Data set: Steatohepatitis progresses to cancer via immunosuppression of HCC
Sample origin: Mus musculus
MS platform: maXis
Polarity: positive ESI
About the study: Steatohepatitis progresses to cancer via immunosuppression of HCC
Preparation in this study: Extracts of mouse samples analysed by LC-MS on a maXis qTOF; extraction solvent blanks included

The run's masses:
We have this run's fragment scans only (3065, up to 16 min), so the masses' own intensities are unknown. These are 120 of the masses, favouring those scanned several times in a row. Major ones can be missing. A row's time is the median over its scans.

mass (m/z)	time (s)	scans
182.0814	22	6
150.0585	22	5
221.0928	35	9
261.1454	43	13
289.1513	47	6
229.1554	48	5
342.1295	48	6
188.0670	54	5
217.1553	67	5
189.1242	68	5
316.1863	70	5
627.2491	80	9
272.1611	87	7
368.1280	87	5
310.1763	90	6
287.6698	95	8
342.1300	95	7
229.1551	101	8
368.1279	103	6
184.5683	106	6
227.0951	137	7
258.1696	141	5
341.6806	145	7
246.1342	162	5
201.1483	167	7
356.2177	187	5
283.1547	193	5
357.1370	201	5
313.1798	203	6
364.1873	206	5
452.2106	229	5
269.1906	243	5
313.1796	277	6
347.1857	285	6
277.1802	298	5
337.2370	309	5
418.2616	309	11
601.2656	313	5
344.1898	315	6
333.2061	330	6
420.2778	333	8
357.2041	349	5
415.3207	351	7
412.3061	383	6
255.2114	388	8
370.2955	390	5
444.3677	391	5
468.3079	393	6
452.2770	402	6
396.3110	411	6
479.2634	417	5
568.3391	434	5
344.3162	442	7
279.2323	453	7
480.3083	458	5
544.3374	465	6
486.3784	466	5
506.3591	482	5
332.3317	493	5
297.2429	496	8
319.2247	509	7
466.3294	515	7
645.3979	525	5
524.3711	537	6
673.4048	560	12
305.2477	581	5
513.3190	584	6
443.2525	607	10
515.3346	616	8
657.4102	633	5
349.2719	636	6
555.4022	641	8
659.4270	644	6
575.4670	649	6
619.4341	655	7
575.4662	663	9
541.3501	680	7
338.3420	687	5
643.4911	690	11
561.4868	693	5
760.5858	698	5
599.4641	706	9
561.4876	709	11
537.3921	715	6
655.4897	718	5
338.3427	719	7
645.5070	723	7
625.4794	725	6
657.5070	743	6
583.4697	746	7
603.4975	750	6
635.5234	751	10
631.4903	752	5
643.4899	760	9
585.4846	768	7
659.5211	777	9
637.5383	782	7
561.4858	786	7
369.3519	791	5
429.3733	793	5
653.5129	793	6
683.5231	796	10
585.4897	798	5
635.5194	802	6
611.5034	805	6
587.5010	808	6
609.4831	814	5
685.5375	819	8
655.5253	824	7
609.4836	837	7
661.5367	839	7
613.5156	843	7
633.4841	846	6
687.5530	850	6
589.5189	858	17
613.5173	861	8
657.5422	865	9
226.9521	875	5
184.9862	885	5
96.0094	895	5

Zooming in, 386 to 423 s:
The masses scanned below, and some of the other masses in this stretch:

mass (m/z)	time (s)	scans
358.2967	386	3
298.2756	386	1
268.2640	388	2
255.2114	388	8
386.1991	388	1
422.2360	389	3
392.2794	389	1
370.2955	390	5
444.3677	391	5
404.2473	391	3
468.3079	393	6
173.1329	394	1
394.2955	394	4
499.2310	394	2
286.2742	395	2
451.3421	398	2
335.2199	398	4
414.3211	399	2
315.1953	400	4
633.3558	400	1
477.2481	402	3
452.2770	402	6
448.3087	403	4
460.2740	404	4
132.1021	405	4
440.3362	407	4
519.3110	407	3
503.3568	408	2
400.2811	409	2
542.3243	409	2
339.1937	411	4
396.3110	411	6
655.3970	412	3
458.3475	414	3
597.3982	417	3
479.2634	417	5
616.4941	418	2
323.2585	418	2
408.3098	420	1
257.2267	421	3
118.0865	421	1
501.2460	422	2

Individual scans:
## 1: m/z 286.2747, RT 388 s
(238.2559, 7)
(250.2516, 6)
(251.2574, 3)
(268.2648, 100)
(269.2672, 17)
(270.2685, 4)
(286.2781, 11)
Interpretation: Neutral losses: H2O to 268.2648. Likely formula C17H35NO2 ([M+H]+, ion C17H36NO2+). This scan alone may not settle the call. Estimated probability 0.83.

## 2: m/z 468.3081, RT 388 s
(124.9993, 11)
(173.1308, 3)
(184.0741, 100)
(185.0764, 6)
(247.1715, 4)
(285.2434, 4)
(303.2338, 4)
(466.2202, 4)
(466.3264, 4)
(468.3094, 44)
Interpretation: Ion formula C22H47NO7P+; adduct and structure open. Estimated probability 0.98. Class: Glycerophospholipids. This scan alone may not settle the call.

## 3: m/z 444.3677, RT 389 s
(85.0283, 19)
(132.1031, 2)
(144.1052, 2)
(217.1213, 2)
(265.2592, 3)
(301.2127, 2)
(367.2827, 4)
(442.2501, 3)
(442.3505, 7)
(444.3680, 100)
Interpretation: Likely formula C25H49NO5 ([M+H]+, ion C25H50NO5+). Estimated probability 0.82. Class: Fatty Acyls.

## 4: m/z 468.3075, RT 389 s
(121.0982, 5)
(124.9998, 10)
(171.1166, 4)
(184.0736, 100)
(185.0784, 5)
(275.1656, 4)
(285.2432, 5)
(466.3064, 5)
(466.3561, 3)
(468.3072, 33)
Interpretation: Ion formula C22H47NO7P+; adduct and structure open. Estimated probability 0.99. Class: Glycerophospholipids.

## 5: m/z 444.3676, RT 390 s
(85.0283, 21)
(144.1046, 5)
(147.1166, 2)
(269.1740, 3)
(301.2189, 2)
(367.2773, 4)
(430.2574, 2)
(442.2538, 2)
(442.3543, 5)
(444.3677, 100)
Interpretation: Best ion formula, uncertain: C25H50NO5+. Estimated probability 0.83. Class: Fatty Acyls.

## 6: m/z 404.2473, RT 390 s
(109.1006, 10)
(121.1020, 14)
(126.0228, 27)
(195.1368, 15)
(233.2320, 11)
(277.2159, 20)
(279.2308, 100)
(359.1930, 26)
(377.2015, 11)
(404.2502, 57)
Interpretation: Fragments with one fitting formula: 121.1020 C9H13+, 109.1006 C8H13+. Formula: undetermined. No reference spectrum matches.

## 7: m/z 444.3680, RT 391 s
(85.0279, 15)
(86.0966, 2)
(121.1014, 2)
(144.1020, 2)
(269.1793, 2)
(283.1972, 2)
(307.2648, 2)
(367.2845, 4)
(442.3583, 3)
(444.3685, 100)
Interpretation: [M+H]+ of CAR 18:0;O, C25H49NO5 (rule-based lipid annotation).

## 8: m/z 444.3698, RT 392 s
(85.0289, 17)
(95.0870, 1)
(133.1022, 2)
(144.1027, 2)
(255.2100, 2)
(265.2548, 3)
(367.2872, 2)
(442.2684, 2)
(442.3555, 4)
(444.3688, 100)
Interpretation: Level 3: CAR 18:0;O | C25H49NO5 | [M+H]+.

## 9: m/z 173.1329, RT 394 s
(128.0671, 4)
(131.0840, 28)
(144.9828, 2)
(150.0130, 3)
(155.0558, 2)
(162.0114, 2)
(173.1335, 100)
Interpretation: Best ion formula, uncertain: C13H17+. Possibly formed in the source.

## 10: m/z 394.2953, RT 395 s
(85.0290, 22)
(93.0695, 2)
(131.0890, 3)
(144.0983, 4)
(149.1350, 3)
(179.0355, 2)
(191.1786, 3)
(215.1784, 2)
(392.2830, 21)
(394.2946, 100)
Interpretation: Ion formula C23H40NO4+; adduct and structure open. This scan alone may not settle the call.

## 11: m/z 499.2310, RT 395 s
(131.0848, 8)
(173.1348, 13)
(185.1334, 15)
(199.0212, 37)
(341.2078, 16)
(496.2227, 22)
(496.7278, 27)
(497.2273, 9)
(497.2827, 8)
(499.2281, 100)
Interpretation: Best ion formula, uncertain: C26H36NaO8+.

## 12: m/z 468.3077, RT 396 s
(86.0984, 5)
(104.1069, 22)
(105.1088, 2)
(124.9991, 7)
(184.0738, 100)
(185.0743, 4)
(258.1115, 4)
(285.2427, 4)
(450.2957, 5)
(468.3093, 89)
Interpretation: Level 3: LPC 14:0 | C22H46NO7P | [M+H]+. Branching and the place of the chain on the backbone are not determined.

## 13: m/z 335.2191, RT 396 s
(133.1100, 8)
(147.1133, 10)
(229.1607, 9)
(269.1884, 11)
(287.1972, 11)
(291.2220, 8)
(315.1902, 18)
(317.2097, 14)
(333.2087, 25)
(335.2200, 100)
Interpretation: Neutral losses: H2O to 317.2097. Best ion formula, uncertain: C18H32NaO4+.

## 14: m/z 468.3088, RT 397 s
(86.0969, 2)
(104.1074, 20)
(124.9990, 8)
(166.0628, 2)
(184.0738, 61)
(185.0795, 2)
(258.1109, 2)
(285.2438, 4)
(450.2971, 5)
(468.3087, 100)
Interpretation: [M+H]+ of LPC 14:0, C22H46NO7P (rule-based lipid annotation).

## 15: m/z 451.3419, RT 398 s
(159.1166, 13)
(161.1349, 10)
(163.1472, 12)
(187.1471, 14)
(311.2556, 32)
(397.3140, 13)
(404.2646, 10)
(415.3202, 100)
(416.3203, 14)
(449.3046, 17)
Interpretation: Neutral losses: 2 H2O to 415.3202. Best ion formula, uncertain: C27H47O5+. Estimated probability 0.88. Class: Steroids and steroid derivatives.
Ranked candidates for C27H46O5 [M+H]+: COCCOC(=O)CCC(C)C1CCC2C3C(O)CC4CC(O)CCC4(C)C3CCC12C 0.09; CC(CCCC(O)(C(=O)O)C(O)O)C1CCC2C3CCC4CCCCC4(C)C3CCC12C 0.03; none of these 0.88

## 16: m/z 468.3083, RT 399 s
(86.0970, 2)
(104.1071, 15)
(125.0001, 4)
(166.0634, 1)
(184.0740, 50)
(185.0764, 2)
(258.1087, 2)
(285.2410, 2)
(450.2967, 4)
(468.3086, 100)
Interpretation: Level 3: LPC 14:0 | C22H46NO7P | [M+H]+.

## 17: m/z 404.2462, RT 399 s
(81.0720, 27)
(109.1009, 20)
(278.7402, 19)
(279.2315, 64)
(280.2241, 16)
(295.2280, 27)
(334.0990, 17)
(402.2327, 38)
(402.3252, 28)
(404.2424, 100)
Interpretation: Fragments with one fitting formula: 109.1009 C8H13+. Formula: undetermined. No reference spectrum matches.

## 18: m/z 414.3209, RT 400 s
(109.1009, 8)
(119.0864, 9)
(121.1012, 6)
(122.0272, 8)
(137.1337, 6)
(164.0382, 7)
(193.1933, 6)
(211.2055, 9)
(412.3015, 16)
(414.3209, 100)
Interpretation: Best ion formula, uncertain: C23H44NO5+. This scan alone may not settle the call.

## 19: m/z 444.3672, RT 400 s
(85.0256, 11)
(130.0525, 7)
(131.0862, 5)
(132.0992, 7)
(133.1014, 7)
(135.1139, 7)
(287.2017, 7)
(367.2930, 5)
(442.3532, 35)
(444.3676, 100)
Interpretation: Best ion formula, uncertain: C25H50NO5+. This scan alone may not settle the call.

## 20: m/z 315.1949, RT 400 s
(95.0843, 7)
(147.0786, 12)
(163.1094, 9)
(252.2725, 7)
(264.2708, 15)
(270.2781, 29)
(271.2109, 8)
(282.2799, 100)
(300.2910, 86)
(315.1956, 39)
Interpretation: Best ion formula, uncertain: C20H27O3+. This scan alone may not settle the call. Some main peaks are unassigned, so the spectrum may be mixed.

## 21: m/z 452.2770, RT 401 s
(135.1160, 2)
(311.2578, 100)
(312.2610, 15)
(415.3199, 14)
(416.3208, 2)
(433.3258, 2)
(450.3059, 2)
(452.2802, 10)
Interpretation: [M+H]+ of LPE 16:1, C21H42NO7P (rule-based lipid annotation).

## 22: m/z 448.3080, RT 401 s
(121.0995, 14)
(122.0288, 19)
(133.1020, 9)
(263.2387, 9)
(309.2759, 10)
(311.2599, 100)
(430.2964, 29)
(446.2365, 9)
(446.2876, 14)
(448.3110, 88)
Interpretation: Neutral losses: H2O to 430.2964. Fragments with one fitting formula: 133.1020 C10H13+. Candidate ion formulas, none certain: C25H43N3O2P+, score 0.09. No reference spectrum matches.

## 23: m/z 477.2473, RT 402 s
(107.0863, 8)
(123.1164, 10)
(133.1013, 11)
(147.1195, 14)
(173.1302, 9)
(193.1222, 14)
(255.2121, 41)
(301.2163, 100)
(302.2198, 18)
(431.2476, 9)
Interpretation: Ion formula C26H37O8+; adduct and structure open. Estimated probability 0.96.

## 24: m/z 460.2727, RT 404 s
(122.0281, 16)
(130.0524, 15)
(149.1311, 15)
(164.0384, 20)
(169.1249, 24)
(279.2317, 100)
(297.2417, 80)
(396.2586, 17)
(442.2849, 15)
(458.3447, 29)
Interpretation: Neutral losses: CH2O2 + H2O to 396.2586. Best ion formula, uncertain: C23H42NO6S+. Estimated probability 0.84.

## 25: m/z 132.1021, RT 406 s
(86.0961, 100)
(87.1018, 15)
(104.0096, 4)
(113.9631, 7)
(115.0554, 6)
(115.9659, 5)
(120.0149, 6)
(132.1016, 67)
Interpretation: Neutral losses: CH2O2 to 86.0961. [M+H]+ of C6H13NO2; a weak lead is Leucine, CC(C)CC(N)C(=O)O or something close to it. This scan alone may not settle the call. Estimated probability 0.57.

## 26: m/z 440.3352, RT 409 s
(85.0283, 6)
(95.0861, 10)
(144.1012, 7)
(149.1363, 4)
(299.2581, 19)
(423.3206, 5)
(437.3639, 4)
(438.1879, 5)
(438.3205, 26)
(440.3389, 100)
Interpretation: Best ion formula, uncertain: C25H46NO5+. This scan alone may not settle the call.

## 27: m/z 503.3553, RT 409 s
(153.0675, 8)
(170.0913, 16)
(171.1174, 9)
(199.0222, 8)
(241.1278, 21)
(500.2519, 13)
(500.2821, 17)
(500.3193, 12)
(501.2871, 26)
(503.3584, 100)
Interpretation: Fragments with one fitting formula: 171.1174 C13H15+. Formula: undetermined. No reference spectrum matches.

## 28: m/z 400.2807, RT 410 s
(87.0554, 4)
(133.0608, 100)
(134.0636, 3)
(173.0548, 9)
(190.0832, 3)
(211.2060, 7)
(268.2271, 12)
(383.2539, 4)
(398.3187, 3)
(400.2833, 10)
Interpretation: Likely CCCCCCCCCCCCCC(=O)NCC(=O)NC(CC(N)=O)C(=O)O or a close isomer (C20H37N3O5, [M+H]+). Estimated probability 0.70. Class: Carboxylic acids and derivatives.

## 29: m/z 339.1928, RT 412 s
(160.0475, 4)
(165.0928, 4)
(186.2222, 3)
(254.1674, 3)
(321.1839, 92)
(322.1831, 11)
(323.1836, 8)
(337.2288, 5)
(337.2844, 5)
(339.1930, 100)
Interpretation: Neutral losses: H2O to 321.1839. Likely formula C20H28O3 ([M+Na]+, ion C20H28NaO3+). Estimated probability 0.84. Class: Prenol lipids.
Ranked candidates for C20H28O3 [M+Na]+: CC(C)(O)c1ccc2c(c1)CCC1C(C)(C(=O)O)CCCC21C 0.25; none of these 0.75

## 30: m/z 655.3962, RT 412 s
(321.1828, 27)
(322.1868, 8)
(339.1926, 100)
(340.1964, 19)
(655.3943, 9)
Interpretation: Elutes with scan 29, and together they fit one molecule, C20H28O3, as [M+Na]+ there and [2M+Na]+ here. That would make the ion C40H56NaO6+.

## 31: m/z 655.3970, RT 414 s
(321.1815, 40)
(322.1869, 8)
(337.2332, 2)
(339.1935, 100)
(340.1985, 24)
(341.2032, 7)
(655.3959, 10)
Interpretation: Elutes with scan 29, and together they fit one molecule, C20H28O3, as [M+Na]+ there and [2M+Na]+ here. So this ion is probably C40H56NaO6+.

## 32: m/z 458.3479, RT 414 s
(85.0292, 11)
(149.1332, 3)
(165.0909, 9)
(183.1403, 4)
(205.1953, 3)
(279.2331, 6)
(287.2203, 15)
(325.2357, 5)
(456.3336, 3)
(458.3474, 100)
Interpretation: Best ion formula, uncertain: C25H48NO6+. This scan alone may not settle the call. Estimated probability 0.74.

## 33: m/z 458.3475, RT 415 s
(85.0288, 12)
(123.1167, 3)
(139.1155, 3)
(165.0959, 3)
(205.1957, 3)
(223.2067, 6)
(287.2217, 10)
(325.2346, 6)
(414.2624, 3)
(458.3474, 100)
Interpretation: Best ion formula, uncertain: C25H48NO6+.

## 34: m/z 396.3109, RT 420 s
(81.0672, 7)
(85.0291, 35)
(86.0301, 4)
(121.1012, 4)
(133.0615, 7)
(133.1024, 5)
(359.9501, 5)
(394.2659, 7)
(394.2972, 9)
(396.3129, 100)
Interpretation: Ion formula C23H42NO4+; adduct and structure open.

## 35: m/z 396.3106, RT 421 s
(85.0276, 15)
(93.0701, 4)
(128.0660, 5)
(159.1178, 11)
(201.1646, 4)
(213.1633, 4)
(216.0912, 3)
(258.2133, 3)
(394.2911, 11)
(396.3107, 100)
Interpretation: Best ion formula, uncertain: C23H42NO4+.

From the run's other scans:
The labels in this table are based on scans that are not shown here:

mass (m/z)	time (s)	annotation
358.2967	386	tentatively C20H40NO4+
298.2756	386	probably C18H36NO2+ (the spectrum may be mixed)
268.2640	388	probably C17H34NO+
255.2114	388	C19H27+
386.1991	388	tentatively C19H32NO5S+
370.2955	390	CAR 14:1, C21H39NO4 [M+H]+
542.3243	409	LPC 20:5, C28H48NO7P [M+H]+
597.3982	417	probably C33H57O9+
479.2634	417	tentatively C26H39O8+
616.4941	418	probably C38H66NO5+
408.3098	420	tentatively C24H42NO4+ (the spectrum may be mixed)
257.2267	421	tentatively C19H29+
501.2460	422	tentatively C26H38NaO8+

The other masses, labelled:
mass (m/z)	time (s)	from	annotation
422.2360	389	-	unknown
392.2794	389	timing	probably [M+Na]+ of the molecule that gives 370.2955 (CAR 14:1)
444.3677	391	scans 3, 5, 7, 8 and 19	CAR 18:0;O, C25H49NO5 [M+H]+
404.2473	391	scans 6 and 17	unknown
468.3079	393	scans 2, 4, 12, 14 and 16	LPC 14:0, C22H46NO7P [M+H]+
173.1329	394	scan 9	tentatively C13H17+
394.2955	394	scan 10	probably C23H40NO4+
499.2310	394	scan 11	tentatively C26H36NaO8+
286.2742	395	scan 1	probably C17H35NO2 [M+H]+
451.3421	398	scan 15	tentatively C27H47O5+
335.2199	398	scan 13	tentatively C18H32NaO4+
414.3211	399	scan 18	tentatively C23H44NO5+
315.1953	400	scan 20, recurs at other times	tentatively C20H27O3+ (the spectrum may be mixed) (perhaps background, or a peak's tail)
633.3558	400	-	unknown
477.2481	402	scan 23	C26H37O8+
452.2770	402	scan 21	LPE 16:1, C21H42NO7P [M+H]+
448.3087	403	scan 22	unknown
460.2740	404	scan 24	tentatively C23H42NO6S+
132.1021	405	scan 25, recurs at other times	tentatively Leucine or an isomer, C6H13NO2 [M+H]+ (perhaps background, or a peak's tail)
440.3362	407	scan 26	tentatively C25H46NO5+
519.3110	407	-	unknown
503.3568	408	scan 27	unknown
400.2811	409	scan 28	likely CCCCCCCCCCCCCC(=O)NCC(=O)NC(CC(N)=O)C(=O)O or an isomer, C20H37N3O5 [M+H]+
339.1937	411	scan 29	probably C20H28O3 [M+Na]+
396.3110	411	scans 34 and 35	probably C23H42NO4+
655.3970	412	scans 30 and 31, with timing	probably [2M+Na]+ of the molecule that gives 339.1937 (C20H28O3)
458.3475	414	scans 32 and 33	tentatively C25H48NO6+
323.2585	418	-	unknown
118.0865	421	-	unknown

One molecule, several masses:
- At 390 s, 2 masses probably come from one molecule, CAR 14:1 (C21H39NO4): 370.2955 [M+H]+ and 392.2794 [M+Na]+.
- At 411 s, 2 masses probably come from one molecule, C20H28O3: 339.1937 [M+Na]+ and 655.3970 [2M+Na]+.